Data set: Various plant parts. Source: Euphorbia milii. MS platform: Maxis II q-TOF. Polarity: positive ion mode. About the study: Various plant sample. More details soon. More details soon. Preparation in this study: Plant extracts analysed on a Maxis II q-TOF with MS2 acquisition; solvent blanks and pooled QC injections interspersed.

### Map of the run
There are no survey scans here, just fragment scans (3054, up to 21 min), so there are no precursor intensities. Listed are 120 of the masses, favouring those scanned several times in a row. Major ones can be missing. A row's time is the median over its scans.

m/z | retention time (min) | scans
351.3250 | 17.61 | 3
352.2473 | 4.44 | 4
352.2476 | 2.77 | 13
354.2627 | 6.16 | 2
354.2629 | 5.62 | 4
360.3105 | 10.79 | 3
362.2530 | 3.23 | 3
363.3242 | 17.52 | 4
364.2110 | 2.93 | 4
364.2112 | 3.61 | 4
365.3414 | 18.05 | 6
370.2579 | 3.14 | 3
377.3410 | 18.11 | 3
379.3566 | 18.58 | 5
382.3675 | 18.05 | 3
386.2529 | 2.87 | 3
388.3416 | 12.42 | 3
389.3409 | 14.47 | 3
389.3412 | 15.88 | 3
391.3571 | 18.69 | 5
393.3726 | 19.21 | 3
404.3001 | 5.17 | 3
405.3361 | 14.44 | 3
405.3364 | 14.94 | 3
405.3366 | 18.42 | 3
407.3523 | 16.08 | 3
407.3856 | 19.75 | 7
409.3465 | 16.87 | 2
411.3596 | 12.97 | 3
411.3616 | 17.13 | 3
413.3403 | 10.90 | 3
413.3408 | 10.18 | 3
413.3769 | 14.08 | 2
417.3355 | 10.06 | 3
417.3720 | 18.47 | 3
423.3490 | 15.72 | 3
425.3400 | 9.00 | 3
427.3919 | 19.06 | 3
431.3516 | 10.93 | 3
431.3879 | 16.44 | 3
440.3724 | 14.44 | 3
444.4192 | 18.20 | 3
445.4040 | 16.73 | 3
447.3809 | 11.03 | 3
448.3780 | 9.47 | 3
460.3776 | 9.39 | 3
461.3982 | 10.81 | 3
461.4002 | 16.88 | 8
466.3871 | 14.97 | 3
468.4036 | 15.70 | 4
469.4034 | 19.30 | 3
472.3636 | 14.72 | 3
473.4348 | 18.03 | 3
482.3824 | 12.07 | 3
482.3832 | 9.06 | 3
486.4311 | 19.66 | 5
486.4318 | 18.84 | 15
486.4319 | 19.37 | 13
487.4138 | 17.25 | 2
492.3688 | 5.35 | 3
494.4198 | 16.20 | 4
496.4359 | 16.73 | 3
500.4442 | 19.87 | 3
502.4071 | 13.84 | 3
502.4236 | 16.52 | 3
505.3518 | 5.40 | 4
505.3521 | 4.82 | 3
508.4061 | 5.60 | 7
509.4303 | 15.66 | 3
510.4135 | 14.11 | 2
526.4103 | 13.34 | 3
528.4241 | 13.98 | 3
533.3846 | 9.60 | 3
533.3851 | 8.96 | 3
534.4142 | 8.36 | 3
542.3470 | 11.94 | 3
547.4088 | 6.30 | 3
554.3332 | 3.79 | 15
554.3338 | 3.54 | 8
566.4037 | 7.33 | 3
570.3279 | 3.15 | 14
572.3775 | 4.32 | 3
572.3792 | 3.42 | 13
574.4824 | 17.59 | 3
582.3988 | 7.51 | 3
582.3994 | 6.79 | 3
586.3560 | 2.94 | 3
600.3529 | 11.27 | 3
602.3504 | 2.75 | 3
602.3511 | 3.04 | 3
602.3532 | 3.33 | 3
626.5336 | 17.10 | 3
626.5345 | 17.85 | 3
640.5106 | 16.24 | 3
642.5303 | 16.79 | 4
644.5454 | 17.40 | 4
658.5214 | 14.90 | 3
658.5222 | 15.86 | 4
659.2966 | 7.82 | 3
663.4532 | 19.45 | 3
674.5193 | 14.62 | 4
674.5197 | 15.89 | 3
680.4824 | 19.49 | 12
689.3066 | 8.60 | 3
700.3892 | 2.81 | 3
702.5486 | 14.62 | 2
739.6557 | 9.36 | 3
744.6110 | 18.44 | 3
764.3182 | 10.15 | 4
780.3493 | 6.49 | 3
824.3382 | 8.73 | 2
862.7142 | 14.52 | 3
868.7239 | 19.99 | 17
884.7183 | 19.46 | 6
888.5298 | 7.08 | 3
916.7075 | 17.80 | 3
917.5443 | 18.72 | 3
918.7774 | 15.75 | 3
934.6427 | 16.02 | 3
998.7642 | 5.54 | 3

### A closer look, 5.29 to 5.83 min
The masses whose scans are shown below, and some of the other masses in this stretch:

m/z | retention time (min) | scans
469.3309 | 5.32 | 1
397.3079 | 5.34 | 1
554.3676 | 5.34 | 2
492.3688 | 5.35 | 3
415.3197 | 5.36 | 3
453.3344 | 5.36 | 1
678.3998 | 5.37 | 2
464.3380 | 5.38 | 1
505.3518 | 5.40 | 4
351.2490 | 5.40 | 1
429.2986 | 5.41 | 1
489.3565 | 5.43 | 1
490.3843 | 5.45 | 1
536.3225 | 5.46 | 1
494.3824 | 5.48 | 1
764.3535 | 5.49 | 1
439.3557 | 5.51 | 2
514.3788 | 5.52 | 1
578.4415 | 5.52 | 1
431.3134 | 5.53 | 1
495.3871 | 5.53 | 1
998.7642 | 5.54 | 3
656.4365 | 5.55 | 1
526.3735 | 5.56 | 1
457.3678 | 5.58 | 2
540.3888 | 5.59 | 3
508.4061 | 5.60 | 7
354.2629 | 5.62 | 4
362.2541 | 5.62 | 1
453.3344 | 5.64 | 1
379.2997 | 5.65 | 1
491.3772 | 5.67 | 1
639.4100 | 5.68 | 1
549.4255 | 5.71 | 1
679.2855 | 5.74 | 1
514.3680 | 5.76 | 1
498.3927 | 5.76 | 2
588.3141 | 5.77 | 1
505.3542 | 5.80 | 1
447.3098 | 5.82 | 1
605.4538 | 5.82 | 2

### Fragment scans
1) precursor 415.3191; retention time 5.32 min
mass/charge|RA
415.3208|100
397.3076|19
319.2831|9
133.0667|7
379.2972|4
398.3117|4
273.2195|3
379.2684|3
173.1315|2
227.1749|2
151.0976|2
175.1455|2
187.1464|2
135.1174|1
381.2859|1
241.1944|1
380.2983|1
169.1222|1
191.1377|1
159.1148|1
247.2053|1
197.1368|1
Tentative composition C27H43O3+. Estimated probability 0.89.
Peaks:
  415.3208 precursor
  397.3076 C27H41O2+ loss of H2O
  379.2972 C27H39O+ loss of 2 H2O
  273.2195 C19H29O+ loss of C8H14O2
  247.2053 C17H27O+ loss of C10H16O2
  241.1944 C18H25+ loss of C9H18O3
  187.1464 C14H19+
  173.1315 C13H17+
  169.1222 C10H17O2+
  159.1148 C12H15+
  135.1174 C10H15+

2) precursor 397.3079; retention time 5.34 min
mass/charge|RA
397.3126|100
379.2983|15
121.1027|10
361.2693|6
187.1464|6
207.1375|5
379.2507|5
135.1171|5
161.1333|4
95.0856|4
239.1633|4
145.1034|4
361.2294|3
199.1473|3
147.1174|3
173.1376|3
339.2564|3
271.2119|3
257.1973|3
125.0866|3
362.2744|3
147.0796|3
Tentative composition C27H41O2+.

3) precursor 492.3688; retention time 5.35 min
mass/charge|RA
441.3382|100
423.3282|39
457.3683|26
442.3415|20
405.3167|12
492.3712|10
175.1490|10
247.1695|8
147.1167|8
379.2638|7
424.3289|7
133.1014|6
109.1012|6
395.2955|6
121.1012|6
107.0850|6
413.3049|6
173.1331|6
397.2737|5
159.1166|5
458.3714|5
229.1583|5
Ranked ion formulas (unconfirmed): C29H50NO5+ 0.68. If right, neutral C29H49NO5, [M+H]+. Assuming C29H50NO5+: fragment formulas: 413.3049 C27H41O3+, 397.2737 C26H37O3+, 395.2955 C27H39O2+, 379.2638 C26H35O2+, 247.1695 C16H23O2+, 229.1583 C16H21O+, 175.1490 C13H19+, 173.1331 C13H17+, 159.1166 C12H15+, 147.1167 C11H15+, 109.1012 C8H13+, 107.0850 C8H11+.

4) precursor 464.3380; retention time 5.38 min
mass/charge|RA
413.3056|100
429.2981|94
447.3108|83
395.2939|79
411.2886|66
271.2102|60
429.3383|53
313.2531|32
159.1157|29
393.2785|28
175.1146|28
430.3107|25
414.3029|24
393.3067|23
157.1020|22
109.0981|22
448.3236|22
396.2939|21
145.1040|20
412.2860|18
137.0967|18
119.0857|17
Tentative composition C27H46NO5+.

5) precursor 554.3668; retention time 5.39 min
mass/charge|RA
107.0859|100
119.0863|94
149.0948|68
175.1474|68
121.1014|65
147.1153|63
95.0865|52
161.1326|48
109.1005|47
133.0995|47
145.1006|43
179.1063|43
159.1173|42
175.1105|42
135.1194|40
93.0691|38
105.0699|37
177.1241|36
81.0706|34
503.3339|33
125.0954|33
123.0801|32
The ion is C30H52NO8+. Estimated probability 0.99.
Peaks:
  179.1063 C11H15O2+
  175.1474 C13H19+
  175.1105 C12H15O+
  159.1173 C12H15+
  149.0948 C10H13O+
  147.1153 C11H15+
  145.1006 C11H13+
  125.0954 C8H13O+
  123.0801 C8H11O+
  119.0863 C9H11+
  109.1005 C8H13+
  107.0859 C8H11+
  105.0699 C8H9+
  95.0865 C7H11+
  93.0691 C7H9+
  81.0706 C6H9+

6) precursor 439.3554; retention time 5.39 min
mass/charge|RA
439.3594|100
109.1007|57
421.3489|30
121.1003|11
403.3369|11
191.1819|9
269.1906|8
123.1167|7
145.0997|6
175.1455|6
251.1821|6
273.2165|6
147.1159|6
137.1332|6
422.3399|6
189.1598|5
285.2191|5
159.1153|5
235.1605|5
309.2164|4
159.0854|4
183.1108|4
The ion is C30H47O2+. Estimated probability 0.91.
Peaks:
  439.3594 precursor
  421.3489 C30H45O+ loss of H2O
  403.3369 C30H43+ loss of 2 H2O
  285.2191 C20H29O+ loss of C10H18O
  269.1906 C19H25O+ loss of C11H22O
  159.1153 C12H15+
  147.1159 C11H15+
  145.0997 C11H13+
  137.1332 C10H17+
  123.1167 C9H15+
  109.1007 C8H13+

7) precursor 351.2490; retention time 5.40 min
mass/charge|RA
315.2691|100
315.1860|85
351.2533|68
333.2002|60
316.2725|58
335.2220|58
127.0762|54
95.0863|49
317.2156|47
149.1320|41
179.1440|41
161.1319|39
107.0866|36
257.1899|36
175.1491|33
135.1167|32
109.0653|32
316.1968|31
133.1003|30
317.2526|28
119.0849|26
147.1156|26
Losses from the precursor: HCl to 315.2691. Fragments with one fitting formula: 107.0866 C8H11+, 95.0863 C7H11+.

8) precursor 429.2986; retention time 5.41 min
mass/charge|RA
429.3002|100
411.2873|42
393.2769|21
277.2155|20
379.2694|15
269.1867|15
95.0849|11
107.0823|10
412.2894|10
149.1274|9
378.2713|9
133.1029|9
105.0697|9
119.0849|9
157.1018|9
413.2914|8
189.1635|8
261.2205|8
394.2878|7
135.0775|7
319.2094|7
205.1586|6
Tentative composition C27H41O4+. Estimated probability 0.84.
Peaks:
  429.3002 precursor
  411.2873 C27H39O3+ loss of H2O
  393.2769 C27H37O2+ loss of 2 H2O
  277.2155 C18H29O2+ loss of C9H12O2
  269.1867 C19H25O+ loss of C8H16O3
  261.2205 C18H29O+ loss of C9H12O3
  205.1586 C14H21O+
  189.1635 C14H21+
  157.1018 C12H13+
  119.0849 C9H11+
  105.0697 C8H9+
  95.0849 C7H11+

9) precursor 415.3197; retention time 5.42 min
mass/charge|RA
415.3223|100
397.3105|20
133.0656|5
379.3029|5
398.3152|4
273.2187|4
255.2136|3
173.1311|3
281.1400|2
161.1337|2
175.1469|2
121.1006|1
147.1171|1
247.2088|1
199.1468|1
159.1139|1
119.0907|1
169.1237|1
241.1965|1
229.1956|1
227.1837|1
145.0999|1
Likely formula C27H42O3 ([M+H]+, ion C27H43O3+). Estimated probability 0.82.
Peaks:
  415.3223 precursor
  397.3105 C27H41O2+ loss of H2O
  379.3029 C27H39O+ loss of 2 H2O
  273.2187 C19H29O+ loss of C8H14O2
  241.1965 C18H25+ loss of C9H18O3
  229.1956 C17H25+ loss of C10H18O3
  199.1468 C15H19+
  175.1469 C13H19+
  173.1311 C13H17+
  169.1237 C10H17O2+
  147.1171 C11H15+
  145.0999 C11H13+
  133.0656 C9H9O+

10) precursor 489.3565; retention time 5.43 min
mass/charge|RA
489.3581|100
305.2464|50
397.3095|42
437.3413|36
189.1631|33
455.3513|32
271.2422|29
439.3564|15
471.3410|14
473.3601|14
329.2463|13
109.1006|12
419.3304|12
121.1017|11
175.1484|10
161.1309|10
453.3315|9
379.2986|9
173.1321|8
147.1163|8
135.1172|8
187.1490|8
The ion is C30H49O5+. Estimated probability 0.91.
Peaks:
  489.3581 precursor
  471.3410 C30H47O4+ loss of H2O
  453.3315 C30H45O3+ loss of 2 H2O
  397.3095 C27H41O2+ loss of C3H8O3
  379.2986 C27H39O+
  329.2463 C22H33O2+ loss of C8H16O3
  305.2464 C20H33O2+ loss of C10H16O3
  271.2422 C20H31+
  189.1631 C14H21+
  187.1490 C14H19+
  175.1484 C13H19+
  173.1321 C13H17+
  147.1163 C11H15+
  135.1172 C10H15+
  109.1006 C8H13+

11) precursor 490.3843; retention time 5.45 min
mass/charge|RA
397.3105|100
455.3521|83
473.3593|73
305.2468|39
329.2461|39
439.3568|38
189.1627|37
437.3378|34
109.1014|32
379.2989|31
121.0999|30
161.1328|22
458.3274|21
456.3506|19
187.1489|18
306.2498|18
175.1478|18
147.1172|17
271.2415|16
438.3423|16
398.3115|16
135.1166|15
Tentative composition C30H52NO4+. Estimated probability 0.75.
Peaks:
  473.3593 C30H49O4+ loss of NH3
  456.3506 C29H46NO3+
  455.3521 C30H47O3+ loss of H2O + NH3
  437.3378 C30H45O2+ loss of 2 H2O + NH3
  397.3105 C27H41O2+
  379.2989 C27H39O+
  329.2461 C22H33O2+ loss of C8H19NO2
  305.2468 C20H33O2+ loss of C10H19NO2
  271.2415 C20H31+
  189.1627 C14H21+
  187.1489 C14H19+
  175.1478 C13H19+
  147.1172 C11H15+
  135.1166 C10H15+
  109.1014 C8H13+

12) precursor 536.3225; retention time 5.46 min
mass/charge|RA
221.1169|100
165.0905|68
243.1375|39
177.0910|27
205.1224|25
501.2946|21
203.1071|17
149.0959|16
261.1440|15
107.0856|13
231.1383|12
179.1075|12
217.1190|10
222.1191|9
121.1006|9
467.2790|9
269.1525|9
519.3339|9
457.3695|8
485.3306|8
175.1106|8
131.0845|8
Likely formula C29H42O8 ([M+NH4]+, ion C29H46NO8+). A better scan would help confirm this. Estimated probability 0.84.
Peaks:
  269.1525 C18H21O2+
  243.1375 C16H19O2+
  231.1383 C15H19O2+
  221.1169 C13H17O3+
  205.1224 C13H17O2+
  203.1071 C13H15O2+
  179.1075 C11H15O2+
  177.0910 C11H13O2+
  175.1106 C12H15O+
  165.0905 C10H13O2+
  149.0959 C10H13O+
  131.0845 C10H11+
  107.0856 C8H11+

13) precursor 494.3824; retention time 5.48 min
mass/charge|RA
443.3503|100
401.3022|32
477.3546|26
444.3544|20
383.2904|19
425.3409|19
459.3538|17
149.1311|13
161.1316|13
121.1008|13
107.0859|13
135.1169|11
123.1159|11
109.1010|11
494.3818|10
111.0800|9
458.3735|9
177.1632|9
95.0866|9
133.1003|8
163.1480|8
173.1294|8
Tentative composition C29H52NO5+. Estimated probability 0.57.
Peaks:
  494.3818 precursor
  477.3546 C29H49O5+ loss of NH3
  401.3022 C26H41O3+
  383.2904 C26H39O2+
  177.1632 C13H21+
  163.1480 C12H19+
  135.1169 C10H15+
  123.1159 C9H15+
  111.0800 C7H11O+
  109.1010 C8H13+
  107.0859 C8H11+
  95.0866 C7H11+

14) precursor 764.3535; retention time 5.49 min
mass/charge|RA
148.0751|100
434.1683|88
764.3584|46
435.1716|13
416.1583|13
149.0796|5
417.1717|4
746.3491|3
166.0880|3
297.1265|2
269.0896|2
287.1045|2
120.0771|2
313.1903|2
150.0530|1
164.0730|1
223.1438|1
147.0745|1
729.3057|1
Likely formula C44H49N3O9 ([M+H]+, ion C44H50N3O9+). Estimated probability 0.77.
Peaks:
  764.3584 precursor
  434.1683 C24H24N3O5+
  416.1583 C24H22N3O4+
  148.0751 C9H10NO+

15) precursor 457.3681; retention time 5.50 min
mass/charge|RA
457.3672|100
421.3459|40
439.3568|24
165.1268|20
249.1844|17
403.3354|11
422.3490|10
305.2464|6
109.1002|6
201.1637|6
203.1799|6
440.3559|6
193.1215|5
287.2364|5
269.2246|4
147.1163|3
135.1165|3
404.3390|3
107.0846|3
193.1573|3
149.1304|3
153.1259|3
The ion is C30H49O3+. Estimated probability 1.00.
Peaks:
  457.3672 precursor
  439.3568 C30H47O2+ loss of H2O
  421.3459 C30H45O+ loss of 2 H2O
  403.3354 C30H43+ loss of 3 H2O
  305.2464 C20H33O2+ loss of C10H16O
  287.2364 C20H31O+ loss of C10H18O2
  269.2246 C20H29+ loss of C10H20O3
  249.1844 C16H25O2+
  203.1799 C15H23+
  201.1637 C15H21+
  193.1573 C13H21O+
  193.1215 C12H17O2+
  165.1268 C11H17O+
  153.1259 C10H17O+
  147.1163 C11H15+
  135.1165 C10H15+
  109.1002 C8H13+
  107.0846 C8H11+

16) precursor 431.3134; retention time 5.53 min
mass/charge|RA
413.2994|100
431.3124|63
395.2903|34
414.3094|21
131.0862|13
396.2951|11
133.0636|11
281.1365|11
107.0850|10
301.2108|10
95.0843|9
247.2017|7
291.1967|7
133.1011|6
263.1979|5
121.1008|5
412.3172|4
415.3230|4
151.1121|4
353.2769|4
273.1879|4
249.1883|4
The ion is C27H43O4+. A better scan would help confirm this. Estimated probability 0.95.
Peaks:
  431.3124 precursor
  413.2994 C27H41O3+ loss of H2O
  395.2903 C27H39O2+ loss of 2 H2O
  291.1967 C18H27O3+ loss of C9H16O
  263.1979 C17H27O2+ loss of C10H16O2
  151.1121 C10H15O+
  133.0636 C9H9O+
  131.0862 C10H11+
  107.0850 C8H11+
  95.0843 C7H11+

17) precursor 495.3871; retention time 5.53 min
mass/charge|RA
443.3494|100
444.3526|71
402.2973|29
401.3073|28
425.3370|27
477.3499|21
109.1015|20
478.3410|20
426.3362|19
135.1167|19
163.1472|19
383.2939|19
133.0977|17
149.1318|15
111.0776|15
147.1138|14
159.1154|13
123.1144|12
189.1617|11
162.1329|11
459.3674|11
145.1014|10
Losses from the precursor: 2 H2O to 459.3674. Fragments with one fitting formula: 109.1015 C8H13+.

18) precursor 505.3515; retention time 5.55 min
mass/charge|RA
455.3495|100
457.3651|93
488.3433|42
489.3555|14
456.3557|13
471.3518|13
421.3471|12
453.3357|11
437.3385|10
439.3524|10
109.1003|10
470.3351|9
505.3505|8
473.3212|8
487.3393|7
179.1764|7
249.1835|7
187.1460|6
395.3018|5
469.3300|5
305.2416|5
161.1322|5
Tentative composition C30H49O6+. A better scan would help confirm this.

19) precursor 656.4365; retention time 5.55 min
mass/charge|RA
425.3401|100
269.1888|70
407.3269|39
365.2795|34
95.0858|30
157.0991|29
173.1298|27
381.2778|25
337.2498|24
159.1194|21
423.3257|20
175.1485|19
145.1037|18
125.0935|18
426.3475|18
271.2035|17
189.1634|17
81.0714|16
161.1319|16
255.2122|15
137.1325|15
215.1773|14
Fragments with one fitting formula: 95.0858 C7H11+, 81.0714 C6H9+.

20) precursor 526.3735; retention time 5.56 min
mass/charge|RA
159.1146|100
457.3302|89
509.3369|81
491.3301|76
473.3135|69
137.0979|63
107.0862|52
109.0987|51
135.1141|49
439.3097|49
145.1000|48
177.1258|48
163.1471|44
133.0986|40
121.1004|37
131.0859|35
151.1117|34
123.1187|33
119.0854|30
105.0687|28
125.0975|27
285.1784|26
Ranked ion formulas (unconfirmed): C27H53NNaO7+ 0.09. Fragments with one fitting formula: 125.0975 C8H13O+, 107.0862 C8H11+.

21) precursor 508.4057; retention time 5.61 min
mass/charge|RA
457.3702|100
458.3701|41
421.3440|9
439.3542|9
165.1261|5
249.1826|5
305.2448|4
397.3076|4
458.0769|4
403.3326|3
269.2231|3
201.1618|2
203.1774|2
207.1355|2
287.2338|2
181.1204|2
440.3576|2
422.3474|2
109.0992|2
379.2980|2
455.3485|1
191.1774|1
Likely formula C30H50O5 ([M+NH4]+, ion C30H54NO5+).

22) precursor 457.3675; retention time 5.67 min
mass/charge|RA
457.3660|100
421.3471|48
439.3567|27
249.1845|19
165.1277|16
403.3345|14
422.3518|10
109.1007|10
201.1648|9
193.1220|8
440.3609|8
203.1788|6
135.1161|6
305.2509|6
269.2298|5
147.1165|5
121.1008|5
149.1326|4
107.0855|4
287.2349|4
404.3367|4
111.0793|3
The ion is C30H49O3+. Estimated probability 1.00.
Peaks:
  457.3660 precursor
  439.3567 C30H47O2+ loss of H2O
  421.3471 C30H45O+ loss of 2 H2O
  403.3345 C30H43+ loss of 3 H2O
  287.2349 C20H31O+ loss of C10H18O2
  249.1845 C16H25O2+
  203.1788 C15H23+
  201.1648 C15H21+
  193.1220 C12H17O2+
  165.1277 C11H17O+
  147.1165 C11H15+
  135.1161 C10H15+
  111.0793 C7H11O+
  109.1007 C8H13+
  107.0855 C8H11+

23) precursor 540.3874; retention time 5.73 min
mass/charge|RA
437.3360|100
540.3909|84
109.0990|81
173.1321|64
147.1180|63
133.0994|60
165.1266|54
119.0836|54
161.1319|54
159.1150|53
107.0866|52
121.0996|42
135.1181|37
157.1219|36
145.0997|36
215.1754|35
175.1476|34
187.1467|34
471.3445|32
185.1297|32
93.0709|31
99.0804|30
The ion is C30H54NO7+. A better scan would help confirm this. Estimated probability 0.91.
Peaks:
  540.3909 precursor
  187.1467 C14H19+
  175.1476 C13H19+
  173.1321 C13H17+
  165.1266 C11H17O+
  159.1150 C12H15+
  157.1219 C9H17O2+
  147.1180 C11H15+
  145.0997 C11H13+
  135.1181 C10H15+
  119.0836 C9H11+
  107.0866 C8H11+
  99.0804 C6H11O+
  93.0709 C7H9+

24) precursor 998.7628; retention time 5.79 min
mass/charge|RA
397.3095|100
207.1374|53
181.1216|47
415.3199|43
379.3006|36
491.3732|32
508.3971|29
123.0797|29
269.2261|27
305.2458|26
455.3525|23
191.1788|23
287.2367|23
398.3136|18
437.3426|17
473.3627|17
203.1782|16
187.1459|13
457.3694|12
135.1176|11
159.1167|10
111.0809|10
Fragments with one fitting formula: 135.1176 C10H15+.

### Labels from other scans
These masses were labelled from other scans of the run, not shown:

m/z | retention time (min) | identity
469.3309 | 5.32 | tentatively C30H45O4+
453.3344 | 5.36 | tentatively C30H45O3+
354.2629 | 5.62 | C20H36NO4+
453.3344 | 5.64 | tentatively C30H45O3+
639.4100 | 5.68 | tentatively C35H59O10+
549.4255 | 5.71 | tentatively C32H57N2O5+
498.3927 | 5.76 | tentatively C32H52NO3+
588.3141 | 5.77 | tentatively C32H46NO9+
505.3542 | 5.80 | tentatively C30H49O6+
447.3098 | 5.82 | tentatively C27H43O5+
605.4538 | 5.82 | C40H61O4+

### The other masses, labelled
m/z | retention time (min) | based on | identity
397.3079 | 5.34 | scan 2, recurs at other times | tentatively C27H41O2+ (perhaps background, or a peak's tail)
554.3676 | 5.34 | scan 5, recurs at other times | C30H52NO8+ (perhaps background, or a peak's tail)
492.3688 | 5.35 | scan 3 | unknown
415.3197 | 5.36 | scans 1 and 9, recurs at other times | probably C27H42O3 [M+H]+ (perhaps background, or a peak's tail)
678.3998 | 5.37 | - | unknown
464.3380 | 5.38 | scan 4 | tentatively C27H46NO5+
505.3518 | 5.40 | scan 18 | tentatively C30H49O6+
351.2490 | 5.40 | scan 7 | unknown
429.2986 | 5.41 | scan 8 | tentatively C27H41O4+
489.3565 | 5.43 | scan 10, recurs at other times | C30H49O5+ (perhaps background, or a peak's tail)
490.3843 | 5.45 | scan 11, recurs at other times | tentatively C30H52NO4+ (perhaps background, or a peak's tail)
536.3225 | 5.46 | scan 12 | probably C29H42O8 [M+NH4]+
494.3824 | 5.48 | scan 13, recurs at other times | tentatively C29H52NO5+ (perhaps background, or a peak's tail)
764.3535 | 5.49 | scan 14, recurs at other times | probably C44H49N3O9 [M+H]+ (perhaps background, or a peak's tail)
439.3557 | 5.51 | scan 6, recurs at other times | C30H47O2+ (perhaps background, or a peak's tail)
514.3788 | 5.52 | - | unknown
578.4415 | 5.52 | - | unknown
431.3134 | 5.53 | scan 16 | probably C27H43O4+
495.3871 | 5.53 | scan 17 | unknown
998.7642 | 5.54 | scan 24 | unknown
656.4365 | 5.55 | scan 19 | unknown
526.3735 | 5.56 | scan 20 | unknown
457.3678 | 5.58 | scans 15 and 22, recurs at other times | C30H49O3+ (perhaps background, or a peak's tail)
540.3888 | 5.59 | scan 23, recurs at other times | probably C30H54NO7+ (perhaps background, or a peak's tail)
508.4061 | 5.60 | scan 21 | probably C30H50O5 [M+NH4]+
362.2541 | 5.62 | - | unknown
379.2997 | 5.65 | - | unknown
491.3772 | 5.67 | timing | probably [M+H]+ of the molecule that gives 508.4061 (C30H50O5)
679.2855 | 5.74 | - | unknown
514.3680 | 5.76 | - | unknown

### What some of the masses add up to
- At 5.60 min, 2 masses probably come from one molecule, C30H50O5: 508.4061 [M+NH4]+ and 491.3772 [M+H]+.